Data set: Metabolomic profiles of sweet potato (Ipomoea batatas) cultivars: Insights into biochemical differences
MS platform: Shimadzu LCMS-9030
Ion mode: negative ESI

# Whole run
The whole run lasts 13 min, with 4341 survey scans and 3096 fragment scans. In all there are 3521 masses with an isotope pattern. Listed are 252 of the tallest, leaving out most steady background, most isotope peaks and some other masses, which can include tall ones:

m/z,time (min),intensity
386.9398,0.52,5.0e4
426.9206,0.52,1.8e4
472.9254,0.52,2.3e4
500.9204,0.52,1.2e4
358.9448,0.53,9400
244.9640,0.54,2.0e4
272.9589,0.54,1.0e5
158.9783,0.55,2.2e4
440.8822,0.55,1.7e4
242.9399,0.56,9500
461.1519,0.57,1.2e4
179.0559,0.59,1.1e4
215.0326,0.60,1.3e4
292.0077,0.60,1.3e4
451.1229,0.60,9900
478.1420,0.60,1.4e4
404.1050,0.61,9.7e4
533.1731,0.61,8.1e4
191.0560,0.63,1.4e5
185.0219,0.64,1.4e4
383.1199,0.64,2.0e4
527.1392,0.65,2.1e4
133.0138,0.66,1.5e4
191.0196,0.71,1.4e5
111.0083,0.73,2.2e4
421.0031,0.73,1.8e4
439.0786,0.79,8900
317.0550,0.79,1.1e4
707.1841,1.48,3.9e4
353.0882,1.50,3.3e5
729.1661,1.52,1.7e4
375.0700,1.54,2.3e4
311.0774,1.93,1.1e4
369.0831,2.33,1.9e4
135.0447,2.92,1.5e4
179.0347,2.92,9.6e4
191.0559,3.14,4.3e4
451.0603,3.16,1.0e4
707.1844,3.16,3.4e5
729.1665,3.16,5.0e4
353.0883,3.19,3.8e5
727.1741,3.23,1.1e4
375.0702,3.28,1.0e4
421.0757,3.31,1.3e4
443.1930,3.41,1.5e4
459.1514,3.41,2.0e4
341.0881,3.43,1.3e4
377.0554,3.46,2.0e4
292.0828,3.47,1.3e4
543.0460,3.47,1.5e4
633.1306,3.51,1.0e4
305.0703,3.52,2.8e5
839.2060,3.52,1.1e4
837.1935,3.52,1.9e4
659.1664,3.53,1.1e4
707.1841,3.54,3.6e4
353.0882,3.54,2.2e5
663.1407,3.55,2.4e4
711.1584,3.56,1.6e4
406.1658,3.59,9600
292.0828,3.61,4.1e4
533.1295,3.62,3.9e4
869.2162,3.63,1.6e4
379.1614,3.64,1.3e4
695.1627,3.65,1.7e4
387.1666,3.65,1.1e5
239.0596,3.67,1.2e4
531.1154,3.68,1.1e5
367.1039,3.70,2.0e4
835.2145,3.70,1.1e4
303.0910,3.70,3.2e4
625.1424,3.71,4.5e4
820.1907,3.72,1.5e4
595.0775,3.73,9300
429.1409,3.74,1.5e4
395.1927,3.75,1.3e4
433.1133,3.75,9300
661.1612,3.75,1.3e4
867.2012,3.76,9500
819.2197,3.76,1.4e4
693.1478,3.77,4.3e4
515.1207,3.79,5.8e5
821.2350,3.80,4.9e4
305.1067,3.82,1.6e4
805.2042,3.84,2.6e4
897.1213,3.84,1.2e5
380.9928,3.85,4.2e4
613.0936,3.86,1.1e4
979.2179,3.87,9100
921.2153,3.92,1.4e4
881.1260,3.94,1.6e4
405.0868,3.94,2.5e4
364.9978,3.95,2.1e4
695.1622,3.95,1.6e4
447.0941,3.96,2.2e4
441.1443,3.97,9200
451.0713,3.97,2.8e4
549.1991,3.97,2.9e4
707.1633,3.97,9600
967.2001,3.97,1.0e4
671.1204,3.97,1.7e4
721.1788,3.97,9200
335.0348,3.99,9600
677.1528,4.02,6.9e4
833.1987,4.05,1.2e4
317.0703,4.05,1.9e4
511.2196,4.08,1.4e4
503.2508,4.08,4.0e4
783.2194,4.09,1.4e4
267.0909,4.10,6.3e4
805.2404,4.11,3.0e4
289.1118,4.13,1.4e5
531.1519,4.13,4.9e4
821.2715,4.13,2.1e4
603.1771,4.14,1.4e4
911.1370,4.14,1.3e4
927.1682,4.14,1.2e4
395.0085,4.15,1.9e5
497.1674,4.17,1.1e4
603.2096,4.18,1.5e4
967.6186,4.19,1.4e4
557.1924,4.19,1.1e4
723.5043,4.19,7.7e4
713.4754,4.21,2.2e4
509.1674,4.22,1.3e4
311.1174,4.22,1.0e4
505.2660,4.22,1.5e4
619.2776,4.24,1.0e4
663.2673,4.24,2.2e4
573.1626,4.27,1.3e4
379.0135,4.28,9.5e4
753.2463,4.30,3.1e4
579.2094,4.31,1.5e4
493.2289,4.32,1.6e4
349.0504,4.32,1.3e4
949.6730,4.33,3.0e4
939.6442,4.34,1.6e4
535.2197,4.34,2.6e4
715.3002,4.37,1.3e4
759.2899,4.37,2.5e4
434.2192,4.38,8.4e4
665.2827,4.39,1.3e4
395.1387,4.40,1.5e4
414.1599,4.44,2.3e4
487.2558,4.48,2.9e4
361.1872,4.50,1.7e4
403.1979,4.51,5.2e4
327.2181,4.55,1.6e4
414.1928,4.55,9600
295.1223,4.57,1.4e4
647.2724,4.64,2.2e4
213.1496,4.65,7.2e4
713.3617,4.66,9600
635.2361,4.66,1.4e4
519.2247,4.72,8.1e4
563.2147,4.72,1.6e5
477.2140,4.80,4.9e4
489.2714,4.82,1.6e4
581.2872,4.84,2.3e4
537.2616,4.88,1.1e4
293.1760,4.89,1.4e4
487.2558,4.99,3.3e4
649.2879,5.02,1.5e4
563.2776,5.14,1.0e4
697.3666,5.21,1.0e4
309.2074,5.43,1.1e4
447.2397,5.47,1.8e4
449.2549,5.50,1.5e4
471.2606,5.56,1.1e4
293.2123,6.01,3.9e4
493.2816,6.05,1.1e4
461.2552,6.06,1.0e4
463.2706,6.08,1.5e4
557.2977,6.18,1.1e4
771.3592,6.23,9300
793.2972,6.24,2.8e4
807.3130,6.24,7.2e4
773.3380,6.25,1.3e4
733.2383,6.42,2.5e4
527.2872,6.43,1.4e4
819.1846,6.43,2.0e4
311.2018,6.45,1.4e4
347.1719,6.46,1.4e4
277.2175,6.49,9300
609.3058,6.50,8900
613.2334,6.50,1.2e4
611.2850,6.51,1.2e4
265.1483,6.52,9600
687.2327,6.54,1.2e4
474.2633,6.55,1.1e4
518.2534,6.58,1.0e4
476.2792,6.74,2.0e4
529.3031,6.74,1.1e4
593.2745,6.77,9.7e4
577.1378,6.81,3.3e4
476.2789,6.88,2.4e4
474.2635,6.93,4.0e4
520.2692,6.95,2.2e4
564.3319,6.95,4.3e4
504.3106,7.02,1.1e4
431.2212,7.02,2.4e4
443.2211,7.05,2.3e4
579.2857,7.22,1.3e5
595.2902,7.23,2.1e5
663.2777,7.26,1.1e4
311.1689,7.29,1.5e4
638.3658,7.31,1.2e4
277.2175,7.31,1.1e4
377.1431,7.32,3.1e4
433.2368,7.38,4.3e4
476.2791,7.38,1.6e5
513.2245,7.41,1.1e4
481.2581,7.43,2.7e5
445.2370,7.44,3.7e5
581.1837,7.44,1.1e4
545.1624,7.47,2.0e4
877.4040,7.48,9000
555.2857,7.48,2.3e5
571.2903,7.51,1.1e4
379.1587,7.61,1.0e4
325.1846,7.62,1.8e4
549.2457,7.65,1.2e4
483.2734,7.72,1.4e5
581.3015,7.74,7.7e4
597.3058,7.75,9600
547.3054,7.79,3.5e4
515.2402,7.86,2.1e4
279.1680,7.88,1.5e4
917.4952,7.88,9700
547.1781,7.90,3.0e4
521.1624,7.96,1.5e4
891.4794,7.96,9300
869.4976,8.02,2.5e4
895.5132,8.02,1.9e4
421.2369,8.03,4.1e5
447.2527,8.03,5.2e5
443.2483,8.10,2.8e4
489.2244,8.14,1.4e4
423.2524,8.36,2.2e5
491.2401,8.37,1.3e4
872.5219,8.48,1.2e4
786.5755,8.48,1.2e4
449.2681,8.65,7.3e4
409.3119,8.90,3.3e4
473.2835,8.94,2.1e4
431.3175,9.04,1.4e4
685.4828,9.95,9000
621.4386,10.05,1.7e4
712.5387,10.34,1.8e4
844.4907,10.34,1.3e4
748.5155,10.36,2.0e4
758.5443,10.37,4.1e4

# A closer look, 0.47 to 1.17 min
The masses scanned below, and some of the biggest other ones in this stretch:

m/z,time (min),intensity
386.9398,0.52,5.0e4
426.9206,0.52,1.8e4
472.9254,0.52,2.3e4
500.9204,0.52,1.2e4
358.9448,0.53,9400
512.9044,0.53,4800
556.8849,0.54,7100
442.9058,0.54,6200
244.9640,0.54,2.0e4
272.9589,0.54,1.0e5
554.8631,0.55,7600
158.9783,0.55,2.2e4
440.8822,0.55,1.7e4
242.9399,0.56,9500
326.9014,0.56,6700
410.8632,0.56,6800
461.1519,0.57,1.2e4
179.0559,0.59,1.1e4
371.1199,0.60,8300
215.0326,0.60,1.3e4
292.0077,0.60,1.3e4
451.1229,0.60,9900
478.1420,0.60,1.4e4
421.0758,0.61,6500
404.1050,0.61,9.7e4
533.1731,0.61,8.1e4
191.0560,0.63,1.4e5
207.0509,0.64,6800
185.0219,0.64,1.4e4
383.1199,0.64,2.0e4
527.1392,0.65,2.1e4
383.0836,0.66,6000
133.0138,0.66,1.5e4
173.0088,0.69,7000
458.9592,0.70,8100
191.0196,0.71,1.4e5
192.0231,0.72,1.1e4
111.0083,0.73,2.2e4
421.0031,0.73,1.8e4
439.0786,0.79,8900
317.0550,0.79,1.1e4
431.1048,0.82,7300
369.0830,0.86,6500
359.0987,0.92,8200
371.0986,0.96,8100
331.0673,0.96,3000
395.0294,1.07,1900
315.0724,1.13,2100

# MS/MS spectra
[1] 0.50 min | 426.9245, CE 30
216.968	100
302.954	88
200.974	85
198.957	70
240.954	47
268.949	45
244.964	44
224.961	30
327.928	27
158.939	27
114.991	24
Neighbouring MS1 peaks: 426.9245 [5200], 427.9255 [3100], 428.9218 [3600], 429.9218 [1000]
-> Reads as inorganic or metal-containing ion. (p = 0.80)

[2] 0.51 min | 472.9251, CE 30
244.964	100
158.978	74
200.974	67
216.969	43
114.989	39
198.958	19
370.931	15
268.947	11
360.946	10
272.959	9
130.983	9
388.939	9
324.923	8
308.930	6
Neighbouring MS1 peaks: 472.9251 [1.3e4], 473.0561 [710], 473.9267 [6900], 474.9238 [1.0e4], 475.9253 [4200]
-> Reads as inorganic or metal-containing ion. (p = 0.80)

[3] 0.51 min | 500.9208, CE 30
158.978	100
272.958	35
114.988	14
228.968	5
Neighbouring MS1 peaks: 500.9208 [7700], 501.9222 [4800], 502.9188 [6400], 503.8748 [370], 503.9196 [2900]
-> Reads as inorganic or metal-containing ion. (p = 0.80)

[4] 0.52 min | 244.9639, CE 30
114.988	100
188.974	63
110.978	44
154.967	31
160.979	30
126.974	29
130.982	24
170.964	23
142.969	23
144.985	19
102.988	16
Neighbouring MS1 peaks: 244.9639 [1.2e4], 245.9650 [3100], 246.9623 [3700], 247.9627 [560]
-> Reads as inorganic or metal-containing ion. (p = 0.80)

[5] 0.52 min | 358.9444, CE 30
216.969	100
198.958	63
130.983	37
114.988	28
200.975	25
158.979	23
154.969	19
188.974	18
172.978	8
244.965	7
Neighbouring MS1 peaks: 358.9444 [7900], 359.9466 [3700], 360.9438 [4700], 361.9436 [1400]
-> Reads as inorganic or metal-containing ion. (p = 0.80)

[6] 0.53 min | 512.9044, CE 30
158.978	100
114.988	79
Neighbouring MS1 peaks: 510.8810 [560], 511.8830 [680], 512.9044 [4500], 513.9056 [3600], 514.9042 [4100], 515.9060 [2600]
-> Reads as inorganic or metal-containing ion. A better scan would help confirm this. (p = 0.78)

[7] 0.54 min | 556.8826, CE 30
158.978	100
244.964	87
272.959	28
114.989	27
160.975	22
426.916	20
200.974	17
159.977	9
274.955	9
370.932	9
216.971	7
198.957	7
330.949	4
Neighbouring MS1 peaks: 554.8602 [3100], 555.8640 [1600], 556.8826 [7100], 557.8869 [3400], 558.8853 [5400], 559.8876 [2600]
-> Reads as inorganic or metal-containing ion. (p = 0.80)

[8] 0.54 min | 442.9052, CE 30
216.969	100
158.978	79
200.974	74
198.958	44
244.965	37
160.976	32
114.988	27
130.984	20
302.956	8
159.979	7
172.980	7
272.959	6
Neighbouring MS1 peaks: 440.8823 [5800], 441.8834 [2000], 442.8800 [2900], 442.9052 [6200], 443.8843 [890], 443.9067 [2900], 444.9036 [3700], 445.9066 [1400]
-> Reads as inorganic or metal-containing ion. (p = 0.80)

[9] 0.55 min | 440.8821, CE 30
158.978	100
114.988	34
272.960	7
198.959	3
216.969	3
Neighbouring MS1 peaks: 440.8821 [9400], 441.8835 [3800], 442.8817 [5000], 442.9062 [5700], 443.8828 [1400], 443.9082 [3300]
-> Reads as inorganic or metal-containing ion. A better scan would help confirm this. (p = 0.78)

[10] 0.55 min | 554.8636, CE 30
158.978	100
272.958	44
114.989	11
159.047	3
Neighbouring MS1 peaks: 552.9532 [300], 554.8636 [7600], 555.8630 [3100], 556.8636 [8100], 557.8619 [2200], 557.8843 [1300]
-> Reads as inorganic or metal-containing ion. (p = 0.80)

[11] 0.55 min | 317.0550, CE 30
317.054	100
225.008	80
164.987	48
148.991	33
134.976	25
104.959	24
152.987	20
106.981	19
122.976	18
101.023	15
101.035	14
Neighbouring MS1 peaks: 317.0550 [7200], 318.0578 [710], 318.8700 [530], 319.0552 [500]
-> C9H17O10S-; most likely C9H18O10S as [M-H]-. No structure assigned. (p = 0.71).
Fragment ions:
317.054 precursor
225.008 C6H9O7S- (loss of C3H8O3)
164.987 C4H5O5S-
152.987 C3H5O5S-
148.991 C4H5O4S-
134.976 C3H3O4S-
122.976 C2H3O4S-
106.981 C2H3O3S-
101.023 C4H5O3-
Ranked candidates for C9H18O10S [M-H]-:
O=S(=O)(O)CC1OC(OCC(O)CO)C(O)C(O)C1O 0.35
O=S(=O)(O)CC1OC(OC(CO)CO)C(O)C(O)C1O 0.25
none of these 0.40

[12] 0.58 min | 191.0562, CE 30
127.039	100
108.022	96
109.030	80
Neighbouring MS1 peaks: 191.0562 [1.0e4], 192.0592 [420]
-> Ion formula C7H11O6-; adduct and structure open. (p = 0.97).
Fragment ions:
127.039 C6H7O3- (loss of CH2O2 + H2O)
109.030 C6H5O2-
108.022 C6H4O2-•

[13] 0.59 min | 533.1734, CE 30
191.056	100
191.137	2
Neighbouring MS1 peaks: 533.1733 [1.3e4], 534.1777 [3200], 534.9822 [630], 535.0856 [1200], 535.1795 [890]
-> Best ion formula, uncertain: C19H33O17-. A better scan would help confirm this. (p = 0.72).
Fragment ions:
191.056 C7H11O6-

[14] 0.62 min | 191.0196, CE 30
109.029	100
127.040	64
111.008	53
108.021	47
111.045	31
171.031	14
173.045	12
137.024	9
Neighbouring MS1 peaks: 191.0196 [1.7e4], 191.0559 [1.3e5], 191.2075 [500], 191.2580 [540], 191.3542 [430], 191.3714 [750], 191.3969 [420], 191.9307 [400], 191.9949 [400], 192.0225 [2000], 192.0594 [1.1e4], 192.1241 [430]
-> Best ion formula, uncertain: C6H7O7-. The spectrum may be mixed.

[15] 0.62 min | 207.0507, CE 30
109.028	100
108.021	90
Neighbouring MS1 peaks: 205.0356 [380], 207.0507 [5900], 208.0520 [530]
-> Ion formula C7H11O7-; adduct and structure open. A better scan would help confirm this. (p = 0.92).
Fragment ions:
109.028 C6H5O2-
108.021 C6H4O2-•

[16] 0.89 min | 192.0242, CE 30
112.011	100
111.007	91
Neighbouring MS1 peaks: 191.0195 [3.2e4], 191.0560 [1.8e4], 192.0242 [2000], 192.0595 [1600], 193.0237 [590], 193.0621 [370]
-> Best ion formula, uncertain: C6H7O7-. What was isolated is the M+1 isotope of that ion.

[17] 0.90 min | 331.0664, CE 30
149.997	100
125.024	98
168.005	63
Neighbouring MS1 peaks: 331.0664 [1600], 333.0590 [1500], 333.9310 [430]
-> Ion formula C13H15O10-; adduct and structure open. A better scan would help confirm this.

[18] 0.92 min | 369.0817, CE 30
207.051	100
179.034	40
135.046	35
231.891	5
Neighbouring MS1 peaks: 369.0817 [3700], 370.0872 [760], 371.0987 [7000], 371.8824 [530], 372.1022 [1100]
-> C16H17O10-; most likely C16H18O10 as [M-H]-. No structure assigned. (p = 0.83).
Fragment ions:
207.051 C7H11O7-
179.034 C9H7O4-
135.046 C8H7O2-
Ranked candidates for C16H18O10 [M-H]-:
O=C(C=Cc1ccc(O)c(O)c1)OC1CC(O)(C(=O)O)C(O)C(O)C1O 0.21
O=C(C=Cc1ccc(O)c(O)c1)OC1C(O)C(O)CC(O)(C(=O)O)C1O (in silico) 0.09
none of these 0.70

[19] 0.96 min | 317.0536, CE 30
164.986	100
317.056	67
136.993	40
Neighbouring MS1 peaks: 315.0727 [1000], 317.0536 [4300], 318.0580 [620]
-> C9H17O10S-; most likely C9H18O10S as [M-H]-. No structure assigned. A better scan would help confirm this. (p = 0.75).
Fragment ions:
317.056 precursor
164.986 C4H5O5S-
Ranked candidates for C9H18O10S [M-H]-:
O=S(=O)(O)CC1OC(OCC(O)CO)C(O)C(O)C1O 0.34
O=S(=O)(O)CC1OC(OC(CO)CO)C(O)C(O)C1O 0.13
none of these 0.53

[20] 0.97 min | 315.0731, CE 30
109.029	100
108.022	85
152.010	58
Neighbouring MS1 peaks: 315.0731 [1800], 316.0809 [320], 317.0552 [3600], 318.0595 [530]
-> C13H15O9-; most likely C13H16O9 as [M-H]-. No structure assigned. (p = 0.98). Class: Organooxygen compounds.
Fragment ions:
109.029 C6H5O2-
108.022 C6H4O2-•
Ranked candidates for C13H16O9 [M-H]-:
gentisic acid 5-O-beta-glucoside, O=C(O)c1cc(OC2OC(CO)C(O)C(O)C2O)ccc1O 0.15
Protocatechuic acid 4-O-beta-glucoside, O=C(O)c1ccc(OC2OC(CO)C(O)C(O)C2O)c(O)c1 0.04
2,3-dihydroxybenzoic acid 3-O-glucoside, O=C(O)c1cccc(OC2OC(CO)C(O)C(O)C2O)c1O 0.03
2,5-dihydroxybenzoic acid 2-O-glucoside, O=C(O)c1cc(O)ccc1OC1OC(CO)C(O)C(O)C1O 0.03
none of these 0.75

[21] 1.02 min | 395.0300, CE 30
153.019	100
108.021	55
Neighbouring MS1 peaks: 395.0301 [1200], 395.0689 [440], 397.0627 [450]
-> C13H15O12S-; most likely C13H16O12S as [M-H]-. No structure assigned. A better scan would help confirm this. (p = 0.92).
Fragment ions:
153.019 C7H5O4-
108.021 C6H4O2-•

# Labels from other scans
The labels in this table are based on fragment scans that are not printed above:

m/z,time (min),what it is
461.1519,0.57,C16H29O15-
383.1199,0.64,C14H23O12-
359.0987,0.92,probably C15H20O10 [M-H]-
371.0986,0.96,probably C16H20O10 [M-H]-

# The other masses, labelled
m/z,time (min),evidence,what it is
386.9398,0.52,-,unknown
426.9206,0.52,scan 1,probably an inorganic or metal-containing ion
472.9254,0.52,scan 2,probably an inorganic or metal-containing ion
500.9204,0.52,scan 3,probably an inorganic or metal-containing ion
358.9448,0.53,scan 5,probably an inorganic or metal-containing ion
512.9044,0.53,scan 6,probably an inorganic or metal-containing ion
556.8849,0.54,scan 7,probably an inorganic or metal-containing ion
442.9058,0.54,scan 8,probably an inorganic or metal-containing ion
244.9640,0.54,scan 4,probably an inorganic or metal-containing ion
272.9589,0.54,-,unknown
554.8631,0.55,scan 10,probably an inorganic or metal-containing ion
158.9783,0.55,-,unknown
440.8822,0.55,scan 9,probably an inorganic or metal-containing ion
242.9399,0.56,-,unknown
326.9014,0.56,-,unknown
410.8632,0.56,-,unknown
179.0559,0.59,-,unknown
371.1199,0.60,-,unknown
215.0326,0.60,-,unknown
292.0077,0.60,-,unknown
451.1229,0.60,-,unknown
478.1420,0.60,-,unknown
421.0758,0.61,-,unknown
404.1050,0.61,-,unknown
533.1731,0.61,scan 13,tentatively C19H33O17-
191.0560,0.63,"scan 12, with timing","C7H11O6-, probably an in-source fragment of the molecule that gives 533.1731 (tentatively C19H33O17-)"
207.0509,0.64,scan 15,probably C7H11O7-
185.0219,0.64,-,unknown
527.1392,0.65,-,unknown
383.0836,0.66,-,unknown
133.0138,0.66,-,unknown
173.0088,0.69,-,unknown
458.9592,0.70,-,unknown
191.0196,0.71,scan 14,tentatively C6H7O7- (the spectrum may be mixed)
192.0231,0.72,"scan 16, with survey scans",probably an isotope peak of 191.0196
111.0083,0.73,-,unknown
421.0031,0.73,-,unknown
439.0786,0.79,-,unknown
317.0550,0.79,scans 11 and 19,probably C9H18O10S [M-H]-
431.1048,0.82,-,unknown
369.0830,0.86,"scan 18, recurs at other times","probably C16H18O10 [M-H]- (perhaps background, or a peak's tail)"
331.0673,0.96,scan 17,probably C13H15O10-
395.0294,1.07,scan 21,probably C13H16O12S [M-H]-
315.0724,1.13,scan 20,probably C13H16O9 [M-H]-